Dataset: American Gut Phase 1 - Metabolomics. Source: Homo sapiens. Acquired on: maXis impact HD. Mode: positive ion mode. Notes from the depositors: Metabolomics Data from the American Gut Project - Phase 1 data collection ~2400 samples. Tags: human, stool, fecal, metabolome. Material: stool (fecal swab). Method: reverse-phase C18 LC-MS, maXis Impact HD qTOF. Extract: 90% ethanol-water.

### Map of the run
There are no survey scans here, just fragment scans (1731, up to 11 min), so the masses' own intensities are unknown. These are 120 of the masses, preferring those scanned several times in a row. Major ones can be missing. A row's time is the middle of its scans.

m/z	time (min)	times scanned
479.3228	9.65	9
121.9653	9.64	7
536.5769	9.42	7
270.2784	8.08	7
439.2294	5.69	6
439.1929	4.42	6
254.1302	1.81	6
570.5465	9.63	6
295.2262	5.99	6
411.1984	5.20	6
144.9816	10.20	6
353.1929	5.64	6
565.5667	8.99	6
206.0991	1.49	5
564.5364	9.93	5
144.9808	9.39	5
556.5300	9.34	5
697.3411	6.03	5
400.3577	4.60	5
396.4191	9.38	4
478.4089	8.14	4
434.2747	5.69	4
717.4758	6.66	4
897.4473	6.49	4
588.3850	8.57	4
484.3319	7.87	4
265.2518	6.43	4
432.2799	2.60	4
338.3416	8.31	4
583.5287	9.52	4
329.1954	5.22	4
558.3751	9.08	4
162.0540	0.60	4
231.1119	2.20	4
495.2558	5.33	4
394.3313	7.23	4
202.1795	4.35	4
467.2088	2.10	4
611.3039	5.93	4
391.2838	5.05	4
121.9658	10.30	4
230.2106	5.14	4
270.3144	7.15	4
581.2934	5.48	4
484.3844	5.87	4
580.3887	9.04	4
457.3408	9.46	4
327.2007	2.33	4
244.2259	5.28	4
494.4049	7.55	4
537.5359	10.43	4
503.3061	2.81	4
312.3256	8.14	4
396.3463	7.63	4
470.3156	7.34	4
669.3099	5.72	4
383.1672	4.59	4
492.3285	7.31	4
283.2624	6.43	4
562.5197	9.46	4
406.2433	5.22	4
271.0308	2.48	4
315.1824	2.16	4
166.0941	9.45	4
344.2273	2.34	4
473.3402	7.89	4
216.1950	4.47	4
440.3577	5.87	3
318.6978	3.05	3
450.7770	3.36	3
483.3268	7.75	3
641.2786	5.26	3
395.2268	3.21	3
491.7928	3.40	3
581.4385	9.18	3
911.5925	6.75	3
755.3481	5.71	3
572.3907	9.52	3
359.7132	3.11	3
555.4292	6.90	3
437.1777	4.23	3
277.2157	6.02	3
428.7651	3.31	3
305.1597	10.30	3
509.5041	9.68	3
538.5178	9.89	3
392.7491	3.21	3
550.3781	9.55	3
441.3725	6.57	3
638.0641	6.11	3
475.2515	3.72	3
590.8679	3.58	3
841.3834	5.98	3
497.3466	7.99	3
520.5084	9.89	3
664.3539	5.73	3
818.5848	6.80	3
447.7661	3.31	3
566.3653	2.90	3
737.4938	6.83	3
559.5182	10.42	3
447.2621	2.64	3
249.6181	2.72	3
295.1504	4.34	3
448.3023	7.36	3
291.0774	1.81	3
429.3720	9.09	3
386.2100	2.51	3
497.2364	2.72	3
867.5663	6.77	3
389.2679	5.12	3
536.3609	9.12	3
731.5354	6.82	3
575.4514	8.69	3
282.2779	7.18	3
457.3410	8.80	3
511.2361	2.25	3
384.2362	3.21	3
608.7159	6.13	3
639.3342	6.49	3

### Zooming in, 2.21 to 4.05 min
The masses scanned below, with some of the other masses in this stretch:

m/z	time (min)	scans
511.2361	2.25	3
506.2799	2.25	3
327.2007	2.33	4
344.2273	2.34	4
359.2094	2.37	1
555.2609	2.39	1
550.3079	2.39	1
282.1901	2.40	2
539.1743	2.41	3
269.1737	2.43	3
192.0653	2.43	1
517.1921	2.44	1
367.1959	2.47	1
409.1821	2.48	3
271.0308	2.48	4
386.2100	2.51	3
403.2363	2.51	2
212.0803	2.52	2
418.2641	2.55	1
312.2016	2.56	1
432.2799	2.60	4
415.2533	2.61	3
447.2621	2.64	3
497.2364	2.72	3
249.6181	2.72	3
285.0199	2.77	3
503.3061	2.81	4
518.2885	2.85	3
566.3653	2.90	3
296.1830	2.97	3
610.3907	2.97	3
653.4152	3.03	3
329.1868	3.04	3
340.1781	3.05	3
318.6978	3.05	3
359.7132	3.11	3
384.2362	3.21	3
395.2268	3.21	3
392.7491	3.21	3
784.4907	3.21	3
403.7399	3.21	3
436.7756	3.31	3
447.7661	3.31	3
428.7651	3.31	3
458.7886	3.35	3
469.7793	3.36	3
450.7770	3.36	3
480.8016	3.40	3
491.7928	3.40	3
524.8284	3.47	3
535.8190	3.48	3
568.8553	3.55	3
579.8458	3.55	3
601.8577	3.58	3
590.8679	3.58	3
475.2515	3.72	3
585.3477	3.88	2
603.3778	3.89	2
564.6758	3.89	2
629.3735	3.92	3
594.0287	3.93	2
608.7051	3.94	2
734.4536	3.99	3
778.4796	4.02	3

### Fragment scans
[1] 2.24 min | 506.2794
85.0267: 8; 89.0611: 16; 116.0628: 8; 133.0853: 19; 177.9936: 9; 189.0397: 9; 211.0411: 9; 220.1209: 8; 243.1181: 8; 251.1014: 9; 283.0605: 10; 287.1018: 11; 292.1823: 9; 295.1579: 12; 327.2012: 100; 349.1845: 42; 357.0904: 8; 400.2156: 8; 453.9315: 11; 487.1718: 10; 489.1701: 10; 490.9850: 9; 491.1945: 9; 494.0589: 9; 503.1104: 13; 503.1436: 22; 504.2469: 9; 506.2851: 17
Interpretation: Ion formula probably C20H44NO13+. This scan alone may not settle the call.

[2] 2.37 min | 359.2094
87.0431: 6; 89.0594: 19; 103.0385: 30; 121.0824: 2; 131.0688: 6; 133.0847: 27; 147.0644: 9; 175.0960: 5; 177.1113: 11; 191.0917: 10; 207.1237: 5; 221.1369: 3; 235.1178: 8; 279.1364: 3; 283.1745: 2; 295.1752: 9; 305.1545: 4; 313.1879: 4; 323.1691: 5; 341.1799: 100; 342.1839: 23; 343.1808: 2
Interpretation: Probably not a sample metabolite as such: magnesium adduct ion, MgC17H35O4S+.

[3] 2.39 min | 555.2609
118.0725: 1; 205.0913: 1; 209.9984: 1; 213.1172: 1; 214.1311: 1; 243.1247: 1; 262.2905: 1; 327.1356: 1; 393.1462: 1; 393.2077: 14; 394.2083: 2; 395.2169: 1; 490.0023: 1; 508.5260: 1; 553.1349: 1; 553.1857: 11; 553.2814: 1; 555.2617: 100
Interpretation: Ion formula probably C22H44NaO14+.
Assigned peaks:
393.2077 C16H34NaO9+
555.2617 C22H44NaO14+ precursor
Chance of each structure for C22H44O14 [M+Na]+:
OCCOCCOCCOCCOCCOCCOCCOCCOC1OC(CO)C(O)C(O)C1O (in silico) 0.15
not listed 0.85

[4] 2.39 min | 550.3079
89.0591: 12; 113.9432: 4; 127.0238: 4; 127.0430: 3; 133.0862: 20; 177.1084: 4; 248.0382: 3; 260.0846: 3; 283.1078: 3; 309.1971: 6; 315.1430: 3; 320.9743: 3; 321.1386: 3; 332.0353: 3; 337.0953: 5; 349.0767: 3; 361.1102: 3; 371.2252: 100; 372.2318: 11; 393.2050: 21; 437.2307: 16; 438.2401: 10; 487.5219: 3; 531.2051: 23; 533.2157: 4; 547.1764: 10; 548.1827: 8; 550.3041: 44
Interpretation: Ion formula probably C22H48NO14+.
Assigned peaks:
89.0591 C4H9O2+
133.0862 C6H13O3+
337.0953 C9H21O13+
371.2252 C16H35O9+
550.3041 C22H48NO14+ precursor

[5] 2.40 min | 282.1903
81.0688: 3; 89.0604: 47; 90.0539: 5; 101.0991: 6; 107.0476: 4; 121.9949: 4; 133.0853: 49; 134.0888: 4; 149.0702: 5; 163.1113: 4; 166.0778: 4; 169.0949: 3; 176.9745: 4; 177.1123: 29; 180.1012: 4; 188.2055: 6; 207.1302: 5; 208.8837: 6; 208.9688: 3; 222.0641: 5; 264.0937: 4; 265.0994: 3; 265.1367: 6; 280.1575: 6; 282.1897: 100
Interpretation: Ion formula C12H28NO6+; adduct and structure open. This scan alone may not settle the call.

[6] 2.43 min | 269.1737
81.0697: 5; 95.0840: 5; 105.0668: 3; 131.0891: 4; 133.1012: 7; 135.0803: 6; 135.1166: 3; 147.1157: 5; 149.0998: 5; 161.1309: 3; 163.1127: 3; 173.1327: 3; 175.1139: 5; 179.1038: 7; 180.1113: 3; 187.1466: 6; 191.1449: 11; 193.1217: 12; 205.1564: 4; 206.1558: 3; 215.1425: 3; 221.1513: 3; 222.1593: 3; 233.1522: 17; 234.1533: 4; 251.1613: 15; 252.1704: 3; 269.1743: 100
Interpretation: Ion formula C15H25O4+; adduct and structure open. This scan alone may not settle the call.

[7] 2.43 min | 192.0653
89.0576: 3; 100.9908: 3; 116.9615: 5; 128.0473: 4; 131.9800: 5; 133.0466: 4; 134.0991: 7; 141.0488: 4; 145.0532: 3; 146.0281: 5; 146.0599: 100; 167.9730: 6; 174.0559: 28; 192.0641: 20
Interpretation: Tentatively (2-oxo-2,3-dihydro-1H-indol-3-yl)acetic acid, O=C(O)CC1C(O)=Nc2ccccc21 (C10H9NO3, [M+H]+). This scan alone may not settle the call.
Assigned peaks:
146.0599 C9H8NO+ (CH2O2 lost)
192.0641 C10H10NO3+ precursor
Chance of each structure for C10H9NO3 [M+H]+:
(2-oxo-2,3-dihydro-1H-indol-3-yl)acetic acid, O=C(O)CC1C(O)=Nc2ccccc21 0.57
5-hydroxyindole-3-acetic acid, O=C(O)Cc1c[nH]c2ccc(O)cc12 0.04
not listed 0.39

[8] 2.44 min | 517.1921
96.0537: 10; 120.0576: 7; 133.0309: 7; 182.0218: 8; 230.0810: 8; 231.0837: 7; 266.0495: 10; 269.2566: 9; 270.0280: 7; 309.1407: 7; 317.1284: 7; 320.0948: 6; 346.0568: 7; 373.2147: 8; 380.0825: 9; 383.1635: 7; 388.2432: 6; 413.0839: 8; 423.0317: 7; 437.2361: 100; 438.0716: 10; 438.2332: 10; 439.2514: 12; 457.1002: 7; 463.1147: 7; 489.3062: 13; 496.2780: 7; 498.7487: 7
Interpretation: Ion formula probably C18H38NaO13S+. This ion alone may not settle the call.
Assigned peaks:
133.0309 C5H9O2S+
437.2361 C18H38NaO10+ (SO3 lost)

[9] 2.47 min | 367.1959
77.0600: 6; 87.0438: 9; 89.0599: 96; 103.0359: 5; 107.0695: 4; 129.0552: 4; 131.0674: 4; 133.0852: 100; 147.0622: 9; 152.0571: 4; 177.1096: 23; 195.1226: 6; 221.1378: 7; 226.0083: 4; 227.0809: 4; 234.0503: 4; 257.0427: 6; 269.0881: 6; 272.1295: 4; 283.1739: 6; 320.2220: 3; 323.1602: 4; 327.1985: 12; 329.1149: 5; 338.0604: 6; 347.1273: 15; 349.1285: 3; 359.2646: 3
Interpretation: Ion C16H31O9+, likely [M+H]+ of C16H30O9; structure open.
Assigned peaks:
77.0600 C3H9O2+
87.0438 C4H7O2+
89.0599 C4H9O2+
107.0695 C4H11O3+
133.0852 C6H13O3+
195.1226 C8H19O5+
221.1378 C10H21O5+
283.1739 C12H27O7+ (C4H4O2 lost)
Chance of each structure for C16H30O9 [M+H]+:
O=C1COCCOCCOCCOCCOCCOCCOCCO1 (in silico) 0.11
not listed 0.89

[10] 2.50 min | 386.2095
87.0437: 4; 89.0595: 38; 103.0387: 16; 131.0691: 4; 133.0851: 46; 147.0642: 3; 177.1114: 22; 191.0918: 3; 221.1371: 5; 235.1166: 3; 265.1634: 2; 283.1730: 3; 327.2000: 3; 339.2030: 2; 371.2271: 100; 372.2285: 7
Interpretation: Probably not a sample metabolite as such: magnesium adduct ion, MgC13H34N2O9+. This scan alone may not settle the call.

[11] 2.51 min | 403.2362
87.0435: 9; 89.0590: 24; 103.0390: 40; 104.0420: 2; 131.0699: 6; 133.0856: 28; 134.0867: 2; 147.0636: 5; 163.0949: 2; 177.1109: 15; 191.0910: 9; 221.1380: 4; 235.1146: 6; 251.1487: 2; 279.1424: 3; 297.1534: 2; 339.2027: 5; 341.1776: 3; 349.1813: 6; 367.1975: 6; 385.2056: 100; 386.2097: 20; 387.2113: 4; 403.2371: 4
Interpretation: Probably not a sample metabolite as such: magnesium adduct ion, MgC14H36N4O6Na+.

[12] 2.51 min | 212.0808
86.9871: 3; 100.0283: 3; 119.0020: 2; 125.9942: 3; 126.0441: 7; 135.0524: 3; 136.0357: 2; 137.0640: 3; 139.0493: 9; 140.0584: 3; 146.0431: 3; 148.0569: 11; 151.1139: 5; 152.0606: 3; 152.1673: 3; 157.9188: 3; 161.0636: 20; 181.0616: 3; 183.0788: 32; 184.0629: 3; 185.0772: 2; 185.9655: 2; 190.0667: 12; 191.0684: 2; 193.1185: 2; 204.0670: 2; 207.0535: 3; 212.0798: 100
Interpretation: Ion formula probably C12H10N3O+. This scan alone may not settle the call.

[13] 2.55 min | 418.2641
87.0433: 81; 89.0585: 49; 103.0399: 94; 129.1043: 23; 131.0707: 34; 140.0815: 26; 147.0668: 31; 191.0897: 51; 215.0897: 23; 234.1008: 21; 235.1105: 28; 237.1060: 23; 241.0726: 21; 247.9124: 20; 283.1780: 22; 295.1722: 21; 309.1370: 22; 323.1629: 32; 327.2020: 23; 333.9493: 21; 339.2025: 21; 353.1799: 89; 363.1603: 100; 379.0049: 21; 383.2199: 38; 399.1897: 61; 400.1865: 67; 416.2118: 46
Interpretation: Small ions: 89.0585 C4H9O2+, 87.0433 C4H7O2+.

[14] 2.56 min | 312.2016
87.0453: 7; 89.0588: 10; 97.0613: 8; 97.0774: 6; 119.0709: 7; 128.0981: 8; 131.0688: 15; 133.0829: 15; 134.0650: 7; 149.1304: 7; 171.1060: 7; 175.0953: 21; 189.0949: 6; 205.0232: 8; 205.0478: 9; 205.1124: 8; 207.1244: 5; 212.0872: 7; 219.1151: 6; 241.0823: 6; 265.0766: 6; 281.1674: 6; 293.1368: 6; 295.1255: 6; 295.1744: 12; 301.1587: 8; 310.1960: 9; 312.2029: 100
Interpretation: Precursor loses NH3 to 295.1744. Small ions: 89.0588 C4H9O2+.

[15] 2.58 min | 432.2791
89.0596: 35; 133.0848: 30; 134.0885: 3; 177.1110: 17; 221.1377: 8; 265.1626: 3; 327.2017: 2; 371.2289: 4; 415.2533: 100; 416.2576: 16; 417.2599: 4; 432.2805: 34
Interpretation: [M+NH4]+ of C18H38O10, probably Nonaethylene glycol, OCCOCCOCCOCCOCCOCCOCCOCCOCCO. Likely class: Organooxygen compounds.
Assigned peaks:
89.0596 C4H9O2+ (*CCOCCO)
133.0848 C6H13O3+ (*CCOCCOCCO)
221.1377 C10H21O5+ (*CCOCCOCCOCCOCCO)
415.2533 C18H39O10+ (NH3 lost)
432.2805 C18H42NO10+ precursor
Chance of each structure for C18H38O10 [M+NH4]+:
Nonaethylene glycol, OCCOCCOCCOCCOCCOCCOCCOCCOCCO 0.87
not listed 0.13

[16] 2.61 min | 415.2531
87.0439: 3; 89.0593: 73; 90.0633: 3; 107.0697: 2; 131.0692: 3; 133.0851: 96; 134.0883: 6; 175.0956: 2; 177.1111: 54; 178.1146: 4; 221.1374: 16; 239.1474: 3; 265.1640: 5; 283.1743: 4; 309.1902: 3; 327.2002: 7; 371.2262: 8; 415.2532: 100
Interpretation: Appears at about the same time as scan 15, and the two masses fit one molecule, C18H38O10, as [M+NH4]+ there and [M+H]+ here. [M+H]+ of Nonaethylene glycol (C18H38O10); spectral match. O(CCOCCO)CCOCCOCCOCCOCCOCCOCCO. (Organic oxygen compounds > Organooxygen compounds).
Assigned peaks:
87.0439 C4H7O2+
89.0593 C4H9O2+ (*CCOCCO)
107.0697 C4H11O3+ (*OCCOCCO)
131.0692 C6H11O3+
133.0851 C6H13O3+ (*CCOCCOCCO)
175.0956 C8H15O4+
221.1374 C10H21O5+ (*CCOCCOCCOCCOCCO)
239.1474 C10H23O6+ (*OCCOCCOCCOCCOCCO)
265.1640 C12H25O6+ (*CCOCCOCCOCCOCCOCCO)
283.1743 C12H27O7+ (*OCCOCCOCCOCCOCCOCCO)
309.1902 C14H29O7+ (*CCOCCOCCOCCOCCOCCOCCO)
327.2002 C14H31O8+ (*OCCOCCOCCOCCOCCOCCOCCO)
371.2262 C16H35O9+ (C2H4O lost)
415.2532 C18H39O10+ precursor

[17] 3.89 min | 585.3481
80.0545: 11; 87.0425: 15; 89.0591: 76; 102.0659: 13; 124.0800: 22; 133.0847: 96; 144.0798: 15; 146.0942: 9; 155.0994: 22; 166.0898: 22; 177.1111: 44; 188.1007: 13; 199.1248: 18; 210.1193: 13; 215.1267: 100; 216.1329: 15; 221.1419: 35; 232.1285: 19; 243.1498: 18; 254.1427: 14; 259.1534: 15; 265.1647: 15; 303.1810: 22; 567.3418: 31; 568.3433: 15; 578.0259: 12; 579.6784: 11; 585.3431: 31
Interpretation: Ion formula probably C27H53O13+.
Assigned peaks:
89.0591 C4H9O2+
133.0847 C6H13O3+
215.1267 C11H19O4+
259.1534 C13H23O5+
265.1647 C12H25O6+
585.3431 C27H53O13+ precursor
Chance of each structure for C27H52O13 [M+H]+:
C#CCOCCOCCOCCOCCOCCOCCOCCOCCOCCOCCOCCOCCO 0.18
CC=C(C)C(=O)OCCOCCOCCOCCOCCOCCOCCOCCOCCOCCOCCO 0.05
O=C(O)CCCCCCCC(=O)OCCOCCOCCOCCOCCOCCOCCOCCOCCO (in silico) 0.03
not listed 0.74

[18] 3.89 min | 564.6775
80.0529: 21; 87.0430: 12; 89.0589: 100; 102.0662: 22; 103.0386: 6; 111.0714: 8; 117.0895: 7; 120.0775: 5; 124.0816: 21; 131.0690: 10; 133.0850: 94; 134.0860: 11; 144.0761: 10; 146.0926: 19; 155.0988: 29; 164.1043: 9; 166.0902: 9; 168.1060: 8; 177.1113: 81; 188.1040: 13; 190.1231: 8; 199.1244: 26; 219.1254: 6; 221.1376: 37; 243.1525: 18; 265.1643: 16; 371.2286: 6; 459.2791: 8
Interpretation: Small ions: 103.0386 C4H7O3+, 89.0589 C4H9O2+, 87.0430 C4H7O2+.

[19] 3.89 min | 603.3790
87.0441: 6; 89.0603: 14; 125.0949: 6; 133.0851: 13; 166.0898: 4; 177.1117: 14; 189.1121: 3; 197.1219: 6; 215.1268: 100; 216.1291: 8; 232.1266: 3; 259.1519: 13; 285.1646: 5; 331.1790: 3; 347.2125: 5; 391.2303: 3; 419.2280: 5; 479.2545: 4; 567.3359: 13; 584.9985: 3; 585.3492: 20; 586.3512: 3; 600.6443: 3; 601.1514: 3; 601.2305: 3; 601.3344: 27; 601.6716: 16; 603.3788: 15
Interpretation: Small ions: 89.0603 C4H9O2+, 87.0441 C4H7O2+.

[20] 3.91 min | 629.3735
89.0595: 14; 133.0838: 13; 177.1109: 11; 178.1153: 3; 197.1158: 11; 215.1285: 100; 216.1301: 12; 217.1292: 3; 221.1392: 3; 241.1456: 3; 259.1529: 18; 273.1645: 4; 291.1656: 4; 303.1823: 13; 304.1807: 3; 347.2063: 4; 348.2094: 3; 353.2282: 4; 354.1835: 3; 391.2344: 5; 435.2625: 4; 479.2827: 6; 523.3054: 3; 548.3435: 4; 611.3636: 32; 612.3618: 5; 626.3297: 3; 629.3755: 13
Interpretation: Ion formula probably C29H57O14+. This scan alone may not settle the call.

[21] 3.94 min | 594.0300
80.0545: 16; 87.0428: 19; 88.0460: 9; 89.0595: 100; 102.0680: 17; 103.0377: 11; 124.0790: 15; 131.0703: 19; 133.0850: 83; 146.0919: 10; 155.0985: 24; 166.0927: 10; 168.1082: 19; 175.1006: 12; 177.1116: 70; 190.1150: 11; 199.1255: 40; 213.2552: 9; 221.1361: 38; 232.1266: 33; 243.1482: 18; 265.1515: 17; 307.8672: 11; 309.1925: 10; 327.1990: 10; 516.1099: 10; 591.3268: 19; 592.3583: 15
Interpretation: Small ions: 131.0703 C6H11O3+, 103.0377 C4H7O3+, 89.0595 C4H9O2+, 87.0428 C4H7O2+.

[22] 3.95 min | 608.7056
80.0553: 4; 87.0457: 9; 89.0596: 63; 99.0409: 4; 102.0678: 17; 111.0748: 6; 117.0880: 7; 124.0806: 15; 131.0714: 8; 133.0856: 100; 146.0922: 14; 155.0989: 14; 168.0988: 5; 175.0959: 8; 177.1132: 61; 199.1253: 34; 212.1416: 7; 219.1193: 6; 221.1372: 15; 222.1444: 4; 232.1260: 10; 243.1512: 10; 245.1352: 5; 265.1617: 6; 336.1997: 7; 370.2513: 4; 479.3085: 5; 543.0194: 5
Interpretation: Small ions: 133.0856 C6H13O3+, 89.0596 C4H9O2+.

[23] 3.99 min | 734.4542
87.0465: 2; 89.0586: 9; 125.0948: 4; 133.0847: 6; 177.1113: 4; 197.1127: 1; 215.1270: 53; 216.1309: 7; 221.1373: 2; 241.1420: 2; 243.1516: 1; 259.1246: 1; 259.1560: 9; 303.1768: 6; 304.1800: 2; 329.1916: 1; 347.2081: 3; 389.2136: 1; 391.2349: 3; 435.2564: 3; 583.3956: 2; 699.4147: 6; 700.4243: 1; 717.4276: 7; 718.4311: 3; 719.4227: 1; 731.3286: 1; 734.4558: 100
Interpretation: Precursor loses NH3 to 717.4276, H2O + NH3 to 699.4147. Small ions: 89.0586 C4H9O2+. Ranked ion formulas (unconfirmed): C37H65N3NaO10+, score 0.08.

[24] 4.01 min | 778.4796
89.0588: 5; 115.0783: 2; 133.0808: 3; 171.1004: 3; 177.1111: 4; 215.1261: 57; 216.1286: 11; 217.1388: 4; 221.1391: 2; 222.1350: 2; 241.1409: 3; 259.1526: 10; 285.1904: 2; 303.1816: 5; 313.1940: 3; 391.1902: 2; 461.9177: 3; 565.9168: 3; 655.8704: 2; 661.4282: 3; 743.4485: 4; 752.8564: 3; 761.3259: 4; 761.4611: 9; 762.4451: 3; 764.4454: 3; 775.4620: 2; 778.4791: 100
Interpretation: Ion formula probably C35H72NO17+.
Assigned peaks:
89.0588 C4H9O2+
171.1004 C9H15O3+
215.1261 C11H19O4+
241.1409 C13H21O4+
259.1526 C13H23O5+
313.1940 C24H25+
391.1902 C25H27O4+
762.4451 C34H68NO17+ (CH4 lost)
778.4791 C35H72NO17+ precursor
Chance of each structure for C35H68O17 [M+NH4]+:
C#CCOCCOCCOCCOCCOCCOCCOCCOCCOCCOCCOCCOCCOCCOCCOCCOCCO 0.33
not listed 0.67

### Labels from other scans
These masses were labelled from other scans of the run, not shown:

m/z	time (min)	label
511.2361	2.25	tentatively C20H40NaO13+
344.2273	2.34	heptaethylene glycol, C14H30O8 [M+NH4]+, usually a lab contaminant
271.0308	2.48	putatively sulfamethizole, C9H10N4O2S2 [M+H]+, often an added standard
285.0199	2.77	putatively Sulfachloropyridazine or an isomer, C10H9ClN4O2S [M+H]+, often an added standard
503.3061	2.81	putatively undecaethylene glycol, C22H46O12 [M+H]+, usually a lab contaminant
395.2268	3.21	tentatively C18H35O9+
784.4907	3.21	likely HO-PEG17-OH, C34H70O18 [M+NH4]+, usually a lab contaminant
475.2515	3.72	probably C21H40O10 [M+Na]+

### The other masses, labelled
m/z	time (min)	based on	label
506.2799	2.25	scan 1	tentatively C20H44NO13+
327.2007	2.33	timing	probably [M+H]+ of the molecule that gives 344.2273 (heptaethylene glycol), usually a lab contaminant
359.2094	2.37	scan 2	probably a magnesium adduct ion, in a PEG-type series, so probably a contaminant
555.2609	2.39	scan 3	tentatively C22H44NaO14+
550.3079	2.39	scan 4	tentatively C22H48NO14+
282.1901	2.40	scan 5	probably C12H28NO6+
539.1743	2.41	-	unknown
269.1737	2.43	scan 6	probably C15H25O4+
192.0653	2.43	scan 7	tentatively (2-oxo-2,3-dihydro-1H-indol-3-yl)acetic acid, C10H9NO3 [M+H]+
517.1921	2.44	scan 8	tentatively C18H38NaO13S+
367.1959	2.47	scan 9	probably C16H30O9 [M+H]+
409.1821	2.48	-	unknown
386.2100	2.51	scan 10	probably a magnesium adduct ion
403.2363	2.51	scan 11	probably a magnesium adduct ion, in a PEG-type series, so probably a contaminant
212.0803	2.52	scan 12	tentatively C12H10N3O+
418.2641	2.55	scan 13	unknown
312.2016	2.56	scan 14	unknown
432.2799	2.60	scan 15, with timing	probably [M+NH4]+ of the molecule that gives 415.2533 (putatively Nonaethylene glycol), usually a lab contaminant
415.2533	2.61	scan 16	putatively Nonaethylene glycol, C18H38O10 [M+H]+, usually a lab contaminant
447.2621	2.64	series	probably a PEG-type polymer or detergent, one of a series with steps of C2H4O
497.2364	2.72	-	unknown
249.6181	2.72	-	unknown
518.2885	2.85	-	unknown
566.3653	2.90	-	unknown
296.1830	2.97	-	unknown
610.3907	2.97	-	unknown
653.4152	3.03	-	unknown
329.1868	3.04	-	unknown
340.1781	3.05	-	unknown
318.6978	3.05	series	probably a PEG-type polymer or detergent, one of a series with steps of C2H4O
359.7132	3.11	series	probably a PEG-type polymer or detergent, one of a series with steps of C2H4O
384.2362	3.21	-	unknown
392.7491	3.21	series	probably a PEG-type polymer or detergent, one of a series with steps of C2H4O
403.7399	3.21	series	probably a PEG-type polymer or detergent, one of a series with steps of C2H4O
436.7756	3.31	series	probably a PEG-type polymer or detergent, one of a series with steps of C2H4O
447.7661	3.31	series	probably a PEG-type polymer or detergent, one of a series with steps of C2H4O
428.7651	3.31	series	probably a PEG-type polymer or detergent, one of a series with steps of C2H4O
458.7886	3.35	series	probably a PEG-type polymer or detergent, one of a series with steps of C2H4O
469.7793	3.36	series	probably a PEG-type polymer or detergent, one of a series with steps of C2H4O
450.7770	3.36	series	probably a PEG-type polymer or detergent, one of a series with steps of C2H4O
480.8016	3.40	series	probably a PEG-type polymer or detergent, one of a series with steps of C2H4O
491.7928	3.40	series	probably a PEG-type polymer or detergent, one of a series with steps of C2H4O
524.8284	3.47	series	probably a PEG-type polymer or detergent, one of a series with steps of C2H4O
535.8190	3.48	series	probably a PEG-type polymer or detergent, one of a series with steps of C2H4O
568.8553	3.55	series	probably a PEG-type polymer or detergent, one of a series with steps of C2H4O
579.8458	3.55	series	probably a PEG-type polymer or detergent, one of a series with steps of C2H4O
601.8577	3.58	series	probably a PEG-type polymer or detergent, one of a series with steps of C2H4O
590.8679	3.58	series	probably a PEG-type polymer or detergent, one of a series with steps of C2H4O
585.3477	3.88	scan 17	tentatively C27H53O13+, in a PEG-type series, so probably a contaminant
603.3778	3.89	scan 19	unknown
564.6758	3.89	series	probably a PEG-type polymer or detergent, one of a series with steps of C2H4O
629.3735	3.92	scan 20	tentatively C29H57O14+, in a PEG-type series, so probably a contaminant
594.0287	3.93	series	probably a PEG-type polymer or detergent, one of a series with steps of C2H4O
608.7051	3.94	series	probably a PEG-type polymer or detergent, one of a series with steps of C2H4O
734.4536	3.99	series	probably a PEG-type polymer or detergent, one of a series with steps of C2H4O
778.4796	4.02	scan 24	tentatively C35H72NO17+, in a PEG-type series, so probably a contaminant

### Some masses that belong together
- At 2.34 min, 2 masses probably come from one molecule, heptaethylene glycol (C14H30O8), usually a lab contaminant: 344.2273 [M+NH4]+ and 327.2007 [M+H]+.
- At 2.61 min, 2 masses probably come from one molecule, putatively Nonaethylene glycol (C18H38O10), usually a lab contaminant: 415.2533 [M+H]+ and 432.2799 [M+NH4]+.